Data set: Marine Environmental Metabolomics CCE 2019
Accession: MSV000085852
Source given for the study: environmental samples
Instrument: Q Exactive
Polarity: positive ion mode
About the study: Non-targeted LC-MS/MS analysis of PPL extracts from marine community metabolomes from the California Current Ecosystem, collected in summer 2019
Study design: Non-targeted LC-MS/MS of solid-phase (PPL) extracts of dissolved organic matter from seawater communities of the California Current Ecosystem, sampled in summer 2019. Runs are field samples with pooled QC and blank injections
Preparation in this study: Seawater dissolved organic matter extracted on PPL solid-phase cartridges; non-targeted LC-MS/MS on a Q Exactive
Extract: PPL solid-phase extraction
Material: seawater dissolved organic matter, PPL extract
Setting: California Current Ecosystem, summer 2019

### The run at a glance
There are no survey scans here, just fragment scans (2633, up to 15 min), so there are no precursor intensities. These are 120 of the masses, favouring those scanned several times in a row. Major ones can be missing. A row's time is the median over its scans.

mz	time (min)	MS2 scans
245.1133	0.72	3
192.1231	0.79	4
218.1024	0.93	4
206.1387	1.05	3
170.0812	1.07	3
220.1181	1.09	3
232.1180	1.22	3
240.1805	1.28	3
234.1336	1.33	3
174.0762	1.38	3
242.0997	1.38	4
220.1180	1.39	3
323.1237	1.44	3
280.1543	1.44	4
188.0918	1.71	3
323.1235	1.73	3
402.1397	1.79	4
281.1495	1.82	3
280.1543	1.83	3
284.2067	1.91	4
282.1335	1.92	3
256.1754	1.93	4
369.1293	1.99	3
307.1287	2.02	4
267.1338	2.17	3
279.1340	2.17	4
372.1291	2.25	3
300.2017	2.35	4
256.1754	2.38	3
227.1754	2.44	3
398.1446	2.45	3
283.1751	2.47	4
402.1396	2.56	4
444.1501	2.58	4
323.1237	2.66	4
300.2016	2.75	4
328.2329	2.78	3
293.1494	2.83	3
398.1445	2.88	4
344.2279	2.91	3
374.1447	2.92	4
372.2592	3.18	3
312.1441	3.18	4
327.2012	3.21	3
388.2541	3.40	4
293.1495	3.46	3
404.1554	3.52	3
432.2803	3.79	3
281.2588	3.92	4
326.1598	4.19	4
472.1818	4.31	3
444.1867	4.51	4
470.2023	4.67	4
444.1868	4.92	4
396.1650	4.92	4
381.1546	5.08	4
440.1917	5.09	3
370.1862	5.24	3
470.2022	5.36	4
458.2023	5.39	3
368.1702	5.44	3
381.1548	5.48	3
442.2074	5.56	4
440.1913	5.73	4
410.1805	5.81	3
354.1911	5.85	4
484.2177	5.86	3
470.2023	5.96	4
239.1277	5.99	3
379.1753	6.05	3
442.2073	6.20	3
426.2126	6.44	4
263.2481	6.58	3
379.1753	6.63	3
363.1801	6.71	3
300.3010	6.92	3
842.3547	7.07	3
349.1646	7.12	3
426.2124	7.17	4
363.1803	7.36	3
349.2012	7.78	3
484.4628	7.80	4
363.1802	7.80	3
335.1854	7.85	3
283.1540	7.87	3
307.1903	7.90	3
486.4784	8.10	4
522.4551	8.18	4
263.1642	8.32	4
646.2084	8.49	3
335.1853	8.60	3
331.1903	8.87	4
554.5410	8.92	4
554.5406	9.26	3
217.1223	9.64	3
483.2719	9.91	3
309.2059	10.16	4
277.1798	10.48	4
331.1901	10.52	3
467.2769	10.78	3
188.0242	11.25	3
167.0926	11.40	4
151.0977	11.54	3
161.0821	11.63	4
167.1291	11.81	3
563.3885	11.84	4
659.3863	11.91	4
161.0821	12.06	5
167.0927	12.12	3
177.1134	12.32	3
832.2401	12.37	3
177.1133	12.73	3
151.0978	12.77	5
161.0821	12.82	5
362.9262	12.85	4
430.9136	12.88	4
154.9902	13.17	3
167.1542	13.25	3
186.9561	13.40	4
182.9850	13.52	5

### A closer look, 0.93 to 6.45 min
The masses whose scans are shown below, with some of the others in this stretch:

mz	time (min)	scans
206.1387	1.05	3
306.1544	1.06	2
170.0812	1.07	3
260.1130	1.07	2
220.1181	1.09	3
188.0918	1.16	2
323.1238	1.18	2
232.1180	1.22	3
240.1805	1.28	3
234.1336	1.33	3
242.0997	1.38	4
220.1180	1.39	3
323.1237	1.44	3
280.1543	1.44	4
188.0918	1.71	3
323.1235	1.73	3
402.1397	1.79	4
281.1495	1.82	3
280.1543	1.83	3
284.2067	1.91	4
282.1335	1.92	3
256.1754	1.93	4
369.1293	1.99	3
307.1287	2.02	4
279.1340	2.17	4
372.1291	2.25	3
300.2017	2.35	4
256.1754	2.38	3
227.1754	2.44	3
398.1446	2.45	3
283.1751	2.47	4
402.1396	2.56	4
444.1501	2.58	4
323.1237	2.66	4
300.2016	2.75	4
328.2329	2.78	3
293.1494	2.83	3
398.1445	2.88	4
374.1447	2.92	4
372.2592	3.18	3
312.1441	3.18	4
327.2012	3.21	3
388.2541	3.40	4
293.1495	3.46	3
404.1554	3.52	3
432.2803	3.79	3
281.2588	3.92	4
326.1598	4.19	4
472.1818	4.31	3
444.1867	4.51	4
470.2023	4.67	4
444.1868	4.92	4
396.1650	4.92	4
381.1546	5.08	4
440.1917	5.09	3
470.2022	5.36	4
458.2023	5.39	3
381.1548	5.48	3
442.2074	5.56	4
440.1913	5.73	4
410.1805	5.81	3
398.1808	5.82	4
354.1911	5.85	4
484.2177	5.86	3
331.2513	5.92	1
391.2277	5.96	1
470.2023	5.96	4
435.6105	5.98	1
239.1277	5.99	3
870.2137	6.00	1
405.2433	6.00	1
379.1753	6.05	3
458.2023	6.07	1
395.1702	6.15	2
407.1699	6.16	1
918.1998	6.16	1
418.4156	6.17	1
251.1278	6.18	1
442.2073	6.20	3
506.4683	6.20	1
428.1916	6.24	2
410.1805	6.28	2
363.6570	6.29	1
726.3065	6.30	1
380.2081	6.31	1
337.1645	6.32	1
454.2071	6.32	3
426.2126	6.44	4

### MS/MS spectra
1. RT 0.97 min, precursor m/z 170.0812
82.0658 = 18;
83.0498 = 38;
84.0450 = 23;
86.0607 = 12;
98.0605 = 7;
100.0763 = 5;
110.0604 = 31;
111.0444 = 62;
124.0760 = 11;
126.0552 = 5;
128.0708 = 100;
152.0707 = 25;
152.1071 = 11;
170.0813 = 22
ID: The ion is C8H12NO3+. May be an in-source fragment. Estimated probability 1.00.
Peaks: m/z 82.0658 C5H8N+ (loss of C3H4O3); m/z 83.0498 C5H7O+ (loss of C3H5NO2); m/z 84.0450 C4H6NO+ (loss of C4H6O2); m/z 86.0607 C4H8NO+ (loss of C4H4O2); m/z 98.0605 C5H8NO+ (loss of C3H4O2); m/z 100.0763 C5H10NO+ (loss of C3H2O2); m/z 110.0604 C6H8NO+ (loss of C2H4O2); m/z 111.0444 C6H7O2+ (loss of C2H5NO); m/z 124.0760 C7H10NO+ (loss of CH2O2); m/z 126.0552 C6H8NO2+ (loss of C2H4O); m/z 128.0708 C6H10NO2+ (loss of C2H2O); m/z 152.0707 C8H10NO2+ (loss of H2O); m/z 170.0813 C8H12NO3+ (precursor)

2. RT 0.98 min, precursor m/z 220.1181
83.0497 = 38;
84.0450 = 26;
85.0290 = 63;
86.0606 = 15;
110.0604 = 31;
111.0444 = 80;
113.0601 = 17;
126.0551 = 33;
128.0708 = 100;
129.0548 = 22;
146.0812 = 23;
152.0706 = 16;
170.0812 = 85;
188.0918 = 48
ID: Ion C9H18NO5+, likely [M+H]+ of C9H17NO5; structure open. Estimated probability 0.99. Likely class: Organooxygen compounds.
Peaks: m/z 83.0497 C5H7O+ (loss of C4H11NO4); m/z 84.0450 C4H6NO+ (loss of C5H12O4); m/z 85.0290 C4H5O2+ (loss of C5H13NO3); m/z 86.0606 C4H8NO+ (loss of C5H10O4); m/z 110.0604 C6H8NO+; m/z 111.0444 C6H7O2+; m/z 113.0601 C6H9O2+ (loss of C3H9NO3); m/z 126.0551 C6H8NO2+; m/z 128.0708 C6H10NO2+ (loss of C3H8O3); m/z 129.0548 C6H9O3+ (loss of C3H9NO2); m/z 146.0812 C6H12NO3+ (loss of C3H6O2); m/z 152.0706 C8H10NO2+; m/z 170.0812 C8H12NO3+; m/z 188.0918 C8H14NO4+ (loss of CH4O)

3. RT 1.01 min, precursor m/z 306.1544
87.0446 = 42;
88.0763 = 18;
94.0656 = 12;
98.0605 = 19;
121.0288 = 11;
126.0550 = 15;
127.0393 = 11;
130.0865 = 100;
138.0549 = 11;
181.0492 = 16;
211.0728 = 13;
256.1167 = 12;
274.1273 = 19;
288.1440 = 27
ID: The ion is C13H24NO7+. Estimated probability 0.99.
Peaks: m/z 87.0446 C4H7O2+; m/z 88.0763 C4H10NO+; m/z 94.0656 C6H8N+; m/z 98.0605 C5H8NO+; m/z 121.0288 C7H5O2+; m/z 126.0550 C6H8NO2+ (loss of C7H16O5); m/z 127.0393 C6H7O3+ (loss of C7H17NO4); m/z 130.0865 C6H12NO2+ (loss of C7H12O5); m/z 138.0549 C7H8NO2+

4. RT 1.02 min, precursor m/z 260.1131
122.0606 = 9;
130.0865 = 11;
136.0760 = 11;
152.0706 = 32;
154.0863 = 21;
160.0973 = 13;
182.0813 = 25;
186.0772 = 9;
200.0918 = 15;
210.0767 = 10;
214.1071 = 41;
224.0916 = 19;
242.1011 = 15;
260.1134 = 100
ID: Ion C11H18NO6+, likely [M+H]+ of C11H17NO6; structure open. Estimated probability 0.94. Likely class: Carboxylic acids and derivatives.
Peaks: m/z 122.0606 C7H8NO+ (loss of C4H10O5); m/z 130.0865 C6H12NO2+ (loss of C5H6O4); m/z 136.0760 C8H10NO+ (loss of C3H8O5); m/z 152.0706 C8H10NO2+ (loss of C3H8O4); m/z 154.0863 C8H12NO2+ (loss of C3H6O4); m/z 160.0973 C7H14NO3+ (loss of C4H4O3); m/z 182.0813 C9H12NO3+ (loss of C2H6O3); m/z 186.0772 C8H12NO4+ (loss of C3H6O2); m/z 200.0918 C9H14NO4+ (loss of C2H4O2); m/z 210.0767 C10H12NO4+; m/z 214.1071 C10H16NO4+ (loss of CH2O2); m/z 224.0916 C11H14NO4+ (loss of 2 H2O); m/z 260.1134 C11H18NO6+ (precursor)

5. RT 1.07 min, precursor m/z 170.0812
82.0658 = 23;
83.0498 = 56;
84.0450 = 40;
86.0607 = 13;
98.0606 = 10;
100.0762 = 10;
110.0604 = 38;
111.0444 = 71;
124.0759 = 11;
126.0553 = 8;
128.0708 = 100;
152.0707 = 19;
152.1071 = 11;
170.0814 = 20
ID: The ion is C8H12NO3+. May be an in-source fragment. Estimated probability 1.00.
Peaks: m/z 82.0658 C5H8N+ (loss of C3H4O3); m/z 83.0498 C5H7O+ (loss of C3H5NO2); m/z 84.0450 C4H6NO+ (loss of C4H6O2); m/z 86.0607 C4H8NO+ (loss of C4H4O2); m/z 98.0606 C5H8NO+ (loss of C3H4O2); m/z 100.0762 C5H10NO+ (loss of C3H2O2); m/z 110.0604 C6H8NO+ (loss of C2H4O2); m/z 111.0444 C6H7O2+ (loss of C2H5NO); m/z 124.0759 C7H10NO+ (loss of CH2O2); m/z 126.0553 C6H8NO2+ (loss of C2H4O); m/z 128.0708 C6H10NO2+ (loss of C2H2O); m/z 152.0707 C8H10NO2+ (loss of H2O); m/z 170.0814 C8H12NO3+ (precursor)

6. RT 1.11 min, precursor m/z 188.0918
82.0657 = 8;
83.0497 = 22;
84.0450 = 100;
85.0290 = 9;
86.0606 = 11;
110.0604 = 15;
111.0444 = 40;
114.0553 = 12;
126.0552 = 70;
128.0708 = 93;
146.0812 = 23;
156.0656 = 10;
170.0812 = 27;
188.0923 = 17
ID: The ion is C8H14NO4+. May be an in-source fragment. Estimated probability 1.00.
Peaks: m/z 82.0657 C5H8N+ (loss of C3H6O4); m/z 83.0497 C5H7O+ (loss of C3H7NO3); m/z 84.0450 C4H6NO+ (loss of C4H8O3); m/z 85.0290 C4H5O2+ (loss of C4H9NO2); m/z 86.0606 C4H8NO+ (loss of C4H6O3); m/z 110.0604 C6H8NO+ (loss of C2H6O3); m/z 111.0444 C6H7O2+ (loss of C2H7NO2); m/z 114.0553 C5H8NO2+ (loss of C3H6O2); m/z 126.0552 C6H8NO2+ (loss of C2H6O2); m/z 128.0708 C6H10NO2+ (loss of C2H4O2); m/z 146.0812 C6H12NO3+ (loss of C2H2O); m/z 156.0656 C7H10NO3+ (loss of CH4O); m/z 170.0812 C8H12NO3+ (loss of H2O); m/z 188.0923 C8H14NO4+ (precursor)

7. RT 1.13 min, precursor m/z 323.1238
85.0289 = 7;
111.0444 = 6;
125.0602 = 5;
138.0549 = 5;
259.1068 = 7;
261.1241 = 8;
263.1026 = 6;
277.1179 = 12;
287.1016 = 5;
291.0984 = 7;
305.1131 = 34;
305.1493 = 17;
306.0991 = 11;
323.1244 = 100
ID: The ion is C15H19N2O6+. Estimated probability 0.99.
Peaks: m/z 85.0289 C4H5O2+; m/z 111.0444 C6H7O2+; m/z 125.0602 C7H9O2+ (loss of C8H10N2O4); m/z 138.0549 C7H8NO2+ (loss of C8H11NO4); m/z 259.1068 C11H17NO6+•; m/z 261.1241 C14H17N2O3+ (loss of CH2O3); m/z 263.1026 C13H15N2O4+ (loss of C2H4O2); m/z 291.0984 C14H15N2O5+ (loss of CH4O); m/z 305.1131 C15H17N2O5+ (loss of H2O); m/z 306.0991 C15H16NO6+ (loss of NH3); m/z 323.1244 C15H19N2O6+ (precursor)

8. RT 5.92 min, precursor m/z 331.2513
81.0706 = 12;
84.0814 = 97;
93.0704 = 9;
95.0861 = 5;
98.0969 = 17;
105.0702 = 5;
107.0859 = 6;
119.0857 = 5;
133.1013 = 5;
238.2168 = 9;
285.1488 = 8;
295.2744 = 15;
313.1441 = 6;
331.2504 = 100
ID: Neutral losses: HCl to 295.2744. Fragments with one fitting formula: 119.0857 C9H11+, 107.0859 C8H11+, 98.0969 C6H12N+, 95.0861 C7H11+, 93.0704 C7H9+, 84.0814 C5H10N+, 81.0706 C6H9+. No formula scored well. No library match.

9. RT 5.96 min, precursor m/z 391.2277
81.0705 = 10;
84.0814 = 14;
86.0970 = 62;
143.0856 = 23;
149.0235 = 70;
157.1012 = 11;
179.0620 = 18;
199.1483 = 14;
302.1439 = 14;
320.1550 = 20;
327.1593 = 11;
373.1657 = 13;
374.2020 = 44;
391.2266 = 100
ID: Neutral losses: NH3 to 374.2020. Fragments with one fitting formula: 157.1012 C12H13+, 149.0235 C8H5O3+, 143.0856 C11H11+, 86.0970 C5H12N+, 84.0814 C5H10N+, 81.0705 C6H9+. No formula scored well. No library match.

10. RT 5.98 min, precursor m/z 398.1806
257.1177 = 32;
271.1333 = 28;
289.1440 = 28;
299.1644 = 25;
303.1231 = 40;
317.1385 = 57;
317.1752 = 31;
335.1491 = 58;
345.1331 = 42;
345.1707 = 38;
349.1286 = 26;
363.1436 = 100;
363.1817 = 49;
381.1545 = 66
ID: Ion C19H28NO8+, likely [M+NH4]+ of C19H24O8; structure open. Estimated probability 0.99.
Peaks: m/z 257.1177 C16H17O3+; m/z 271.1333 C17H19O3+; m/z 289.1440 C17H21O4+ (loss of C2H7NO4); m/z 303.1231 C17H19O5+; m/z 317.1385 C18H21O5+; m/z 335.1491 C18H23O6+ (loss of CH5NO2); m/z 349.1286 C18H21O7+; m/z 381.1545 C19H25O8+ (loss of NH3)

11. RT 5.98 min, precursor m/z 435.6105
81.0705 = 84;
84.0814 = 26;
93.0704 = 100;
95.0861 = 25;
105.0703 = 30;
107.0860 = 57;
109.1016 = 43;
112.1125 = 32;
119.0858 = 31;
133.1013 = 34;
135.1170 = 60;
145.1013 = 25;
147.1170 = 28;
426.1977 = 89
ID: Fragments with one fitting formula: 147.1170 C11H15+, 145.1013 C11H13+, 135.1170 C10H15+, 119.0858 C9H11+, 112.1125 C7H14N+, 109.1016 C8H13+, 107.0860 C8H11+, 105.0703 C8H9+, 95.0861 C7H11+, 93.0704 C7H9+, 84.0814 C5H10N+, 81.0705 C6H9+. No formula scored well. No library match.

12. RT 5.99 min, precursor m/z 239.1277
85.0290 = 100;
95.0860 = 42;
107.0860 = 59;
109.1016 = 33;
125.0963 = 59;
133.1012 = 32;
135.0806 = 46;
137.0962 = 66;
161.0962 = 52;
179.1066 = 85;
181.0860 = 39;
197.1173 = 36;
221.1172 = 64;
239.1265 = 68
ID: Neutral losses: H2O to 221.1172, C2H2O to 197.1173, C2H4O2 to 179.1066, C5H8O4 to 107.0860. Fragments with one fitting formula: 161.0962 C11H13O+, 137.0962 C9H13O+, 135.0806 C9H11O+, 125.0963 C8H13O+, 109.1016 C8H13+, 107.0860 C8H11+, 95.0860 C7H11+, 85.0290 C4H5O2+. No formula scored well. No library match.

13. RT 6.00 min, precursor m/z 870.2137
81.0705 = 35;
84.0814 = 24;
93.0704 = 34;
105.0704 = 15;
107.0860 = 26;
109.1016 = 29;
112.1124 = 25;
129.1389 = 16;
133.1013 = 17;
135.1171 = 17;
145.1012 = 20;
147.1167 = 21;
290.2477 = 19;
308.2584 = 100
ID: Fragments with one fitting formula: 145.1012 C11H13+, 135.1171 C10H15+, 129.1389 C7H17N2+, 112.1124 C7H14N+, 109.1016 C8H13+, 107.0860 C8H11+, 105.0704 C8H9+, 93.0704 C7H9+, 84.0814 C5H10N+, 81.0705 C6H9+. No formula scored well. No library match.

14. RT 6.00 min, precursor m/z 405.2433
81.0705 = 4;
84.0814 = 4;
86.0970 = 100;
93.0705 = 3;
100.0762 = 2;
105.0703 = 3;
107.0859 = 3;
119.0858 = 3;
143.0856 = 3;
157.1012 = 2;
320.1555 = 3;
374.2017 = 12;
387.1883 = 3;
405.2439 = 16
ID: Neutral losses: CH5N to 374.2017. Fragments with one fitting formula: 86.0970 C5H12N+. No formula scored well. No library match.

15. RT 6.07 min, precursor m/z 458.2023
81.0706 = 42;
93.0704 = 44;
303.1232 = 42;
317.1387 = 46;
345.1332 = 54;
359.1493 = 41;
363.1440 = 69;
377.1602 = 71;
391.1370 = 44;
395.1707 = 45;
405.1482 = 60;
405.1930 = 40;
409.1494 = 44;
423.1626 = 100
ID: Ion C21H32NO10+, likely [M+NH4]+ of C21H28O10; structure open. Estimated probability 0.94.
Peaks: m/z 81.0706 C6H9+; m/z 93.0704 C7H9+; m/z 317.1387 C18H21O5+; m/z 359.1493 C20H23O6+; m/z 363.1440 C19H23O7+; m/z 377.1602 C20H25O7+; m/z 395.1707 C20H27O8+ (loss of CH5NO2); m/z 409.1494 C20H25O9+

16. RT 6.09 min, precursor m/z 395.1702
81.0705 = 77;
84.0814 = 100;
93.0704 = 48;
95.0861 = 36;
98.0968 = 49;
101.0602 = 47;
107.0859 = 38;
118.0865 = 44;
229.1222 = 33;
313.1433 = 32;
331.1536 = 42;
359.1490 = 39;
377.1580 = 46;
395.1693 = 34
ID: Fragments with one fitting formula: 118.0865 C5H12NO2+, 107.0859 C8H11+, 101.0602 C5H9O2+, 98.0968 C6H12N+, 95.0861 C7H11+, 93.0704 C7H9+, 84.0814 C5H10N+, 81.0705 C6H9+. No formula scored well. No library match.

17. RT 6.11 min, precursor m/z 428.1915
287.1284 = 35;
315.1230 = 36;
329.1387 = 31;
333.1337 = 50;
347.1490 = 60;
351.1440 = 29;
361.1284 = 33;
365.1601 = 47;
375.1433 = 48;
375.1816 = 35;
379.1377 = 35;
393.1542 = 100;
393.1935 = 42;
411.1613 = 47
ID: Ion C20H30NO9+, likely [M+NH4]+ of C20H26O9; structure open. Estimated probability 0.97.
Peaks: m/z 287.1284 C17H19O4+; m/z 315.1230 C18H19O5+; m/z 329.1387 C19H21O5+; m/z 333.1337 C18H21O6+; m/z 347.1490 C19H23O6+; m/z 351.1440 C18H23O7+ (loss of C2H7NO2); m/z 361.1284 C19H21O7+; m/z 365.1601 C19H25O7+ (loss of CH5NO2)

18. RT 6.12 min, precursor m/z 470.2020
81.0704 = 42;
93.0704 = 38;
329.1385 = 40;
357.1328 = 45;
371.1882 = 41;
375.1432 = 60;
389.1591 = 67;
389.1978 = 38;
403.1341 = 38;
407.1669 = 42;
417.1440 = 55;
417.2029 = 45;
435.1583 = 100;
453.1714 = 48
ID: Ion C22H32NO10+, likely [M+NH4]+ of C22H28O10; structure open.

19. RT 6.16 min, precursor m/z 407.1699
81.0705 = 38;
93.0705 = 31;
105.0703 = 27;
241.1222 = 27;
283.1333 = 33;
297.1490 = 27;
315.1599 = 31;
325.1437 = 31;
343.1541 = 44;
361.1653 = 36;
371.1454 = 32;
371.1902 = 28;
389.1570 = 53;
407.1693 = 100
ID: Ion C21H27O8+, likely [M+H]+ of C21H26O8; structure open. Estimated probability 0.77.
Peaks: m/z 81.0705 C6H9+; m/z 93.0705 C7H9+; m/z 105.0703 C8H9+; m/z 241.1222 C16H17O2+ (loss of C5H10O6); m/z 283.1333 C18H19O3+ (loss of C3H8O5); m/z 297.1490 C19H21O3+ (loss of C2H6O5); m/z 315.1599 C19H23O4+ (loss of C2H4O4); m/z 325.1437 C20H21O4+; m/z 343.1541 C20H23O5+ (loss of CH2O2 + H2O); m/z 361.1653 C20H25O6+ (loss of CH2O2); m/z 407.1693 C21H27O8+ (precursor)

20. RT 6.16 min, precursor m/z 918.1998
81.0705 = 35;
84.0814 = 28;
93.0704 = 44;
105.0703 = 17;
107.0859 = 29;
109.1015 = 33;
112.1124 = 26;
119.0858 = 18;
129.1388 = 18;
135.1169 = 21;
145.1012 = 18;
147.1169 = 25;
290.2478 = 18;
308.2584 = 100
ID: Fragments with one fitting formula: 147.1169 C11H15+, 145.1012 C11H13+, 135.1169 C10H15+, 129.1388 C7H17N2+, 119.0858 C9H11+, 112.1124 C7H14N+, 109.1015 C8H13+, 107.0859 C8H11+, 105.0703 C8H9+, 93.0704 C7H9+, 84.0814 C5H10N+, 81.0705 C6H9+. No formula scored well. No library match.

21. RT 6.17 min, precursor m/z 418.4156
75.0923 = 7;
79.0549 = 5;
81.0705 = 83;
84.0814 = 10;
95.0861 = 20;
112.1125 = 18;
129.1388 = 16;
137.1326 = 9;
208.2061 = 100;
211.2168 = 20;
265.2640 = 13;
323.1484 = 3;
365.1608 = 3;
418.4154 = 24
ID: Ion C27H52N3+, likely [M+H]+ of C27H51N3; structure open. Estimated probability 0.81.
Peaks: m/z 75.0923 C3H11N2+; m/z 79.0549 C6H7+; m/z 81.0705 C6H9+; m/z 84.0814 C5H10N+; m/z 95.0861 C7H11+; m/z 112.1125 C7H14N+; m/z 129.1388 C7H17N2+; m/z 137.1326 C10H17+; m/z 208.2061 C14H26N+; m/z 211.2168 C13H27N2+; m/z 265.2640 C17H33N2+ (loss of C10H19N); m/z 418.4154 C27H52N3+ (precursor)

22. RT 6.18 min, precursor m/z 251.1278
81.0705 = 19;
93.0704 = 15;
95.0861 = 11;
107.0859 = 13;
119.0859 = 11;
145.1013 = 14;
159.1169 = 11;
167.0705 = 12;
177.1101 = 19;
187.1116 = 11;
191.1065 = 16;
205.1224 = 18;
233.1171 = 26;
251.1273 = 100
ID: Neutral losses: H2O to 233.1171, CH2O2 to 205.1224, C2H4O2 to 191.1065, CH2O2 + H2O to 187.1116. Fragments with one fitting formula: 159.1169 C12H15+, 145.1013 C11H13+, 119.0859 C9H11+, 107.0859 C8H11+, 95.0861 C7H11+, 93.0704 C7H9+, 81.0705 C6H9+. No formula scored well. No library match.

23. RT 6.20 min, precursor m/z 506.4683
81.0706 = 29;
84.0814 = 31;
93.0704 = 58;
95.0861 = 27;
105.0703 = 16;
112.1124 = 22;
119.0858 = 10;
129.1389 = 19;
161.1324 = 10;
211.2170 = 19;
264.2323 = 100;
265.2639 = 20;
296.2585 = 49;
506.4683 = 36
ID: Fragments with one fitting formula: 129.1389 C7H17N2+, 119.0858 C9H11+, 112.1124 C7H14N+, 105.0703 C8H9+, 95.0861 C7H11+, 93.0704 C7H9+, 84.0814 C5H10N+, 81.0706 C6H9+. Candidate ion formulas, none certain: C31H60N3O2+ 0.15. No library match.

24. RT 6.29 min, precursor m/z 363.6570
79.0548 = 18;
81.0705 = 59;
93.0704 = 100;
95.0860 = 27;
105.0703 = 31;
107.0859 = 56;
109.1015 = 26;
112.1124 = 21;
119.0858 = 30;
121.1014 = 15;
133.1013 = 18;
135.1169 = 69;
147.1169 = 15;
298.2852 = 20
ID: Fragments with one fitting formula: 147.1169 C11H15+, 135.1169 C10H15+, 121.1014 C9H13+, 119.0858 C9H11+, 112.1124 C7H14N+, 109.1015 C8H13+, 107.0859 C8H11+, 105.0703 C8H9+, 95.0860 C7H11+, 93.0704 C7H9+, 81.0705 C6H9+, 79.0548 C6H7+. No formula scored well. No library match.

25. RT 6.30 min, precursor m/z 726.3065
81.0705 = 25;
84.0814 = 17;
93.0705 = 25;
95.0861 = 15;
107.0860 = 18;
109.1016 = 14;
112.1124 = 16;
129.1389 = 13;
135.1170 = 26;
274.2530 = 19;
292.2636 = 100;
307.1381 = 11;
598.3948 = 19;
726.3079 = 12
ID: Fragments with one fitting formula: 135.1170 C10H15+, 129.1389 C7H17N2+, 112.1124 C7H14N+, 109.1016 C8H13+, 107.0860 C8H11+, 95.0861 C7H11+, 93.0705 C7H9+, 84.0814 C5H10N+, 81.0705 C6H9+. No formula scored well. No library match.

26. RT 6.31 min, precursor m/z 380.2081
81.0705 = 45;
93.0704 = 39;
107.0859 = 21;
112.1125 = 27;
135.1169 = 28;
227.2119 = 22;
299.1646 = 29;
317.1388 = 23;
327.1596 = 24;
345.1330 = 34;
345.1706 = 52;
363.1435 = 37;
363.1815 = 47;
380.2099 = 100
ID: Fragments with one fitting formula: 135.1169 C10H15+, 112.1125 C7H14N+, 107.0859 C8H11+, 93.0704 C7H9+, 81.0705 C6H9+. No formula scored well. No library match.

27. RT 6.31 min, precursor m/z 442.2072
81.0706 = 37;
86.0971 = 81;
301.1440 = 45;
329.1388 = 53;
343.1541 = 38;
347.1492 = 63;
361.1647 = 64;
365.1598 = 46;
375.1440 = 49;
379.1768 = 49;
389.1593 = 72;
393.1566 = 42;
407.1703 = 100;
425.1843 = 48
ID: Neutral losses: H2O + NH3 to 407.1703. Fragments with one fitting formula: 86.0971 C5H12N+, 81.0706 C6H9+. No formula scored well. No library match.

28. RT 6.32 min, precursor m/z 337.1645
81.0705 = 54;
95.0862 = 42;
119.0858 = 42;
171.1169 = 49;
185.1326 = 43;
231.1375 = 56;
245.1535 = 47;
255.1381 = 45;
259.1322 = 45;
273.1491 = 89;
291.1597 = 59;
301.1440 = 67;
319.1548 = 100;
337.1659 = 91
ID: Neutral losses: H2O to 319.1548, 2 H2O to 301.1440, CH2O2 to 291.1597, CH2O2 + H2O to 273.1491. Fragments with one fitting formula: 171.1169 C13H15+, 119.0858 C9H11+, 95.0862 C7H11+, 81.0705 C6H9+. No formula scored well. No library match.

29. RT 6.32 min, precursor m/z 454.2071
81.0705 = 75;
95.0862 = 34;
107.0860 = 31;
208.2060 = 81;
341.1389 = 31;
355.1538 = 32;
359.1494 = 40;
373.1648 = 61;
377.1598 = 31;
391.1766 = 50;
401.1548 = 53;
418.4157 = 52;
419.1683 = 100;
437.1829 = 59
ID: The ion is C22H32NO9+. Estimated probability 0.99.
Peaks: m/z 81.0705 C6H9+; m/z 95.0862 C7H11+; m/z 107.0860 C8H11+; m/z 208.2060 C14H26N+; m/z 341.1389 C20H21O5+; m/z 359.1494 C20H23O6+; m/z 373.1648 C21H25O6+; m/z 377.1598 C20H25O7+ (loss of C2H7NO2); m/z 391.1766 C21H27O7+ (loss of CH5NO2); m/z 437.1829 C22H29O9+ (loss of NH3)

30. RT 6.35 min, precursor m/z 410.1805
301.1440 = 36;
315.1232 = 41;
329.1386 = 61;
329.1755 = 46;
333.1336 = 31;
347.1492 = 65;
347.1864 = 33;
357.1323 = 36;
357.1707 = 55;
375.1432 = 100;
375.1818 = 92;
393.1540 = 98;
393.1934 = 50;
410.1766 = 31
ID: Ion C20H28NO8+, likely [M+NH4]+ of C20H24O8; structure open. Estimated probability 0.94.
Peaks: m/z 301.1440 C18H21O4+ (loss of C2H7NO4); m/z 315.1232 C18H19O5+; m/z 329.1386 C19H21O5+; m/z 333.1336 C18H21O6+ (loss of C2H7NO2); m/z 347.1492 C19H23O6+ (loss of CH5NO2)

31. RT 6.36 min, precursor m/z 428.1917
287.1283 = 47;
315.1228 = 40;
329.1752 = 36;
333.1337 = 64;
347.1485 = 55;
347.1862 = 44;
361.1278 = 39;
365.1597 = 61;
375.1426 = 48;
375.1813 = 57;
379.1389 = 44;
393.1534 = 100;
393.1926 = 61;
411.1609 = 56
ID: The ion is C20H30NO9+. Estimated probability 1.00.
Peaks: m/z 287.1283 C17H19O4+; m/z 315.1228 C18H19O5+; m/z 333.1337 C18H21O6+; m/z 365.1597 C19H25O7+ (loss of CH5NO2); m/z 379.1389 C19H23O8+

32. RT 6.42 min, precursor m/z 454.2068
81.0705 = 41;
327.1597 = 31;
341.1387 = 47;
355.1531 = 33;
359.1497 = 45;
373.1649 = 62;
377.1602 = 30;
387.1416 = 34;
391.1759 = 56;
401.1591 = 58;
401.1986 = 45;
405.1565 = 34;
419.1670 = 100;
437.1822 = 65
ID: The ion is C22H32NO9+. Estimated probability 1.00.
Peaks: m/z 81.0705 C6H9+; m/z 327.1597 C20H23O4+; m/z 341.1387 C20H21O5+; m/z 359.1497 C20H23O6+; m/z 373.1649 C21H25O6+; m/z 377.1602 C20H25O7+ (loss of C2H7NO2); m/z 391.1759 C21H27O7+ (loss of CH5NO2); m/z 405.1565 C21H25O8+; m/z 437.1822 C22H29O9+ (loss of NH3)

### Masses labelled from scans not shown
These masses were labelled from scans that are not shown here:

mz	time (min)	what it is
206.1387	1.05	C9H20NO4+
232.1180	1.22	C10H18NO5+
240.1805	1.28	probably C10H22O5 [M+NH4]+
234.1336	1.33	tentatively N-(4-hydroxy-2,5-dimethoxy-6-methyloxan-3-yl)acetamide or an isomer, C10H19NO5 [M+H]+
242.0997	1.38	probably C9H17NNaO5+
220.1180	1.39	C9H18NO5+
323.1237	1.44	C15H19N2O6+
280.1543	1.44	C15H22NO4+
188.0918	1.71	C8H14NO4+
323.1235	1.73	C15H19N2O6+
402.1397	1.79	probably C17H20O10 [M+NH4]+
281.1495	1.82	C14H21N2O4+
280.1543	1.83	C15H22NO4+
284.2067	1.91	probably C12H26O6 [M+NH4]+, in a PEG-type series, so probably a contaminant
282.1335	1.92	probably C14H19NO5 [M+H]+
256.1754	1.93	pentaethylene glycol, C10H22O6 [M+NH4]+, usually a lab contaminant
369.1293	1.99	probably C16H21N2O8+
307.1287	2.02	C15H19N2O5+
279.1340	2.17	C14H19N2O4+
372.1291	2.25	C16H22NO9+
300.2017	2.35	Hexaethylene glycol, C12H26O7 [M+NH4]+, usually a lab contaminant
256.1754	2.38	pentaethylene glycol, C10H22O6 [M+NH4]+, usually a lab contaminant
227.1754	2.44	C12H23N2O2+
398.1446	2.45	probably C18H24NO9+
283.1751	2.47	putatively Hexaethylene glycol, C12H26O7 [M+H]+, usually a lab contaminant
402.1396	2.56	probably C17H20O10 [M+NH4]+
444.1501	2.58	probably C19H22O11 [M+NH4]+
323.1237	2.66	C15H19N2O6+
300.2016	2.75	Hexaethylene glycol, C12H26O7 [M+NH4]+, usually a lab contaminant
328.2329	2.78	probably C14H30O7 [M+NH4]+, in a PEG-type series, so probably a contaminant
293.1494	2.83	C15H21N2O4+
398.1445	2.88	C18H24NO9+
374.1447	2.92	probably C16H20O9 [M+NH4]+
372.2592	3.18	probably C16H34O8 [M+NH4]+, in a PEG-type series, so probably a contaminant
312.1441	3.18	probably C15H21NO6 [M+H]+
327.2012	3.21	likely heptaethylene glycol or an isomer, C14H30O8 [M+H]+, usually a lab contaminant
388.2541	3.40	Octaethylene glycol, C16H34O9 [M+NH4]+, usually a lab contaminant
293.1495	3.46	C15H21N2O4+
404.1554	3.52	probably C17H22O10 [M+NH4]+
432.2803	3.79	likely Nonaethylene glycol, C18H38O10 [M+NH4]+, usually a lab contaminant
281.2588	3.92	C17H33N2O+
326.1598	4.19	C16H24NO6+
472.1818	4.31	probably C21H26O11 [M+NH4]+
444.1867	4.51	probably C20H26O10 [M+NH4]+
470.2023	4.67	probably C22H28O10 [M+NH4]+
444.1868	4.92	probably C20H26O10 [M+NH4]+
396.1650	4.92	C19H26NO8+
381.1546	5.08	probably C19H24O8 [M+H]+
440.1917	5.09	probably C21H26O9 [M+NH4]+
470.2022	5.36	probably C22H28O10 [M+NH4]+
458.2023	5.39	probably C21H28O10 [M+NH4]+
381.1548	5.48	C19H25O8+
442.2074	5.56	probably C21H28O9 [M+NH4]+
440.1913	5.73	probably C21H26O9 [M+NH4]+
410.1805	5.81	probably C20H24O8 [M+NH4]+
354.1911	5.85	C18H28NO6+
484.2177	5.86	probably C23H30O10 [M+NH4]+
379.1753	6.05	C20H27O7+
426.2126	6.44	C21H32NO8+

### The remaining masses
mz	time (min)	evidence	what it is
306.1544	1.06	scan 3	C13H24NO7+
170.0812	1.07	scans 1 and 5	C8H12NO3+
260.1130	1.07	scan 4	probably C11H17NO6 [M+H]+
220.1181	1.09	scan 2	probably C9H17NO5 [M+H]+
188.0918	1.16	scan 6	C8H14NO4+
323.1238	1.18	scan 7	C15H19N2O6+
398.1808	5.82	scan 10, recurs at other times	probably C19H24O8 [M+NH4]+ (perhaps background, or a peak's tail)
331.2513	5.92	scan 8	no label
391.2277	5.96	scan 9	no label
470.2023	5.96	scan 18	probably C22H28O10 [M+NH4]+
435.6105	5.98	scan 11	no label
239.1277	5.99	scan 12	no label
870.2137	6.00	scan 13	no label
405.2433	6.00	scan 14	no label
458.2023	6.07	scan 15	probably C21H28O10 [M+NH4]+
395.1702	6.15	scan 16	no label
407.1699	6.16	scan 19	probably C21H26O8 [M+H]+
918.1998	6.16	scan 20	no label
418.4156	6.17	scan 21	probably C27H51N3 [M+H]+
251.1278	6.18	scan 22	no label
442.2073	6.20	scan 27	no label
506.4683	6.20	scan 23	no label
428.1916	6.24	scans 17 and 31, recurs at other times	probably C20H26O9 [M+NH4]+ (perhaps background, or a peak's tail)
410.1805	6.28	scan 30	probably C20H24O8 [M+NH4]+
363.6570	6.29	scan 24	no label
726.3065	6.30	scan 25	no label
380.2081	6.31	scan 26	no label
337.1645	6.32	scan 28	no label
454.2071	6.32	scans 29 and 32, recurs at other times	C22H32NO9+ (perhaps background, or a peak's tail)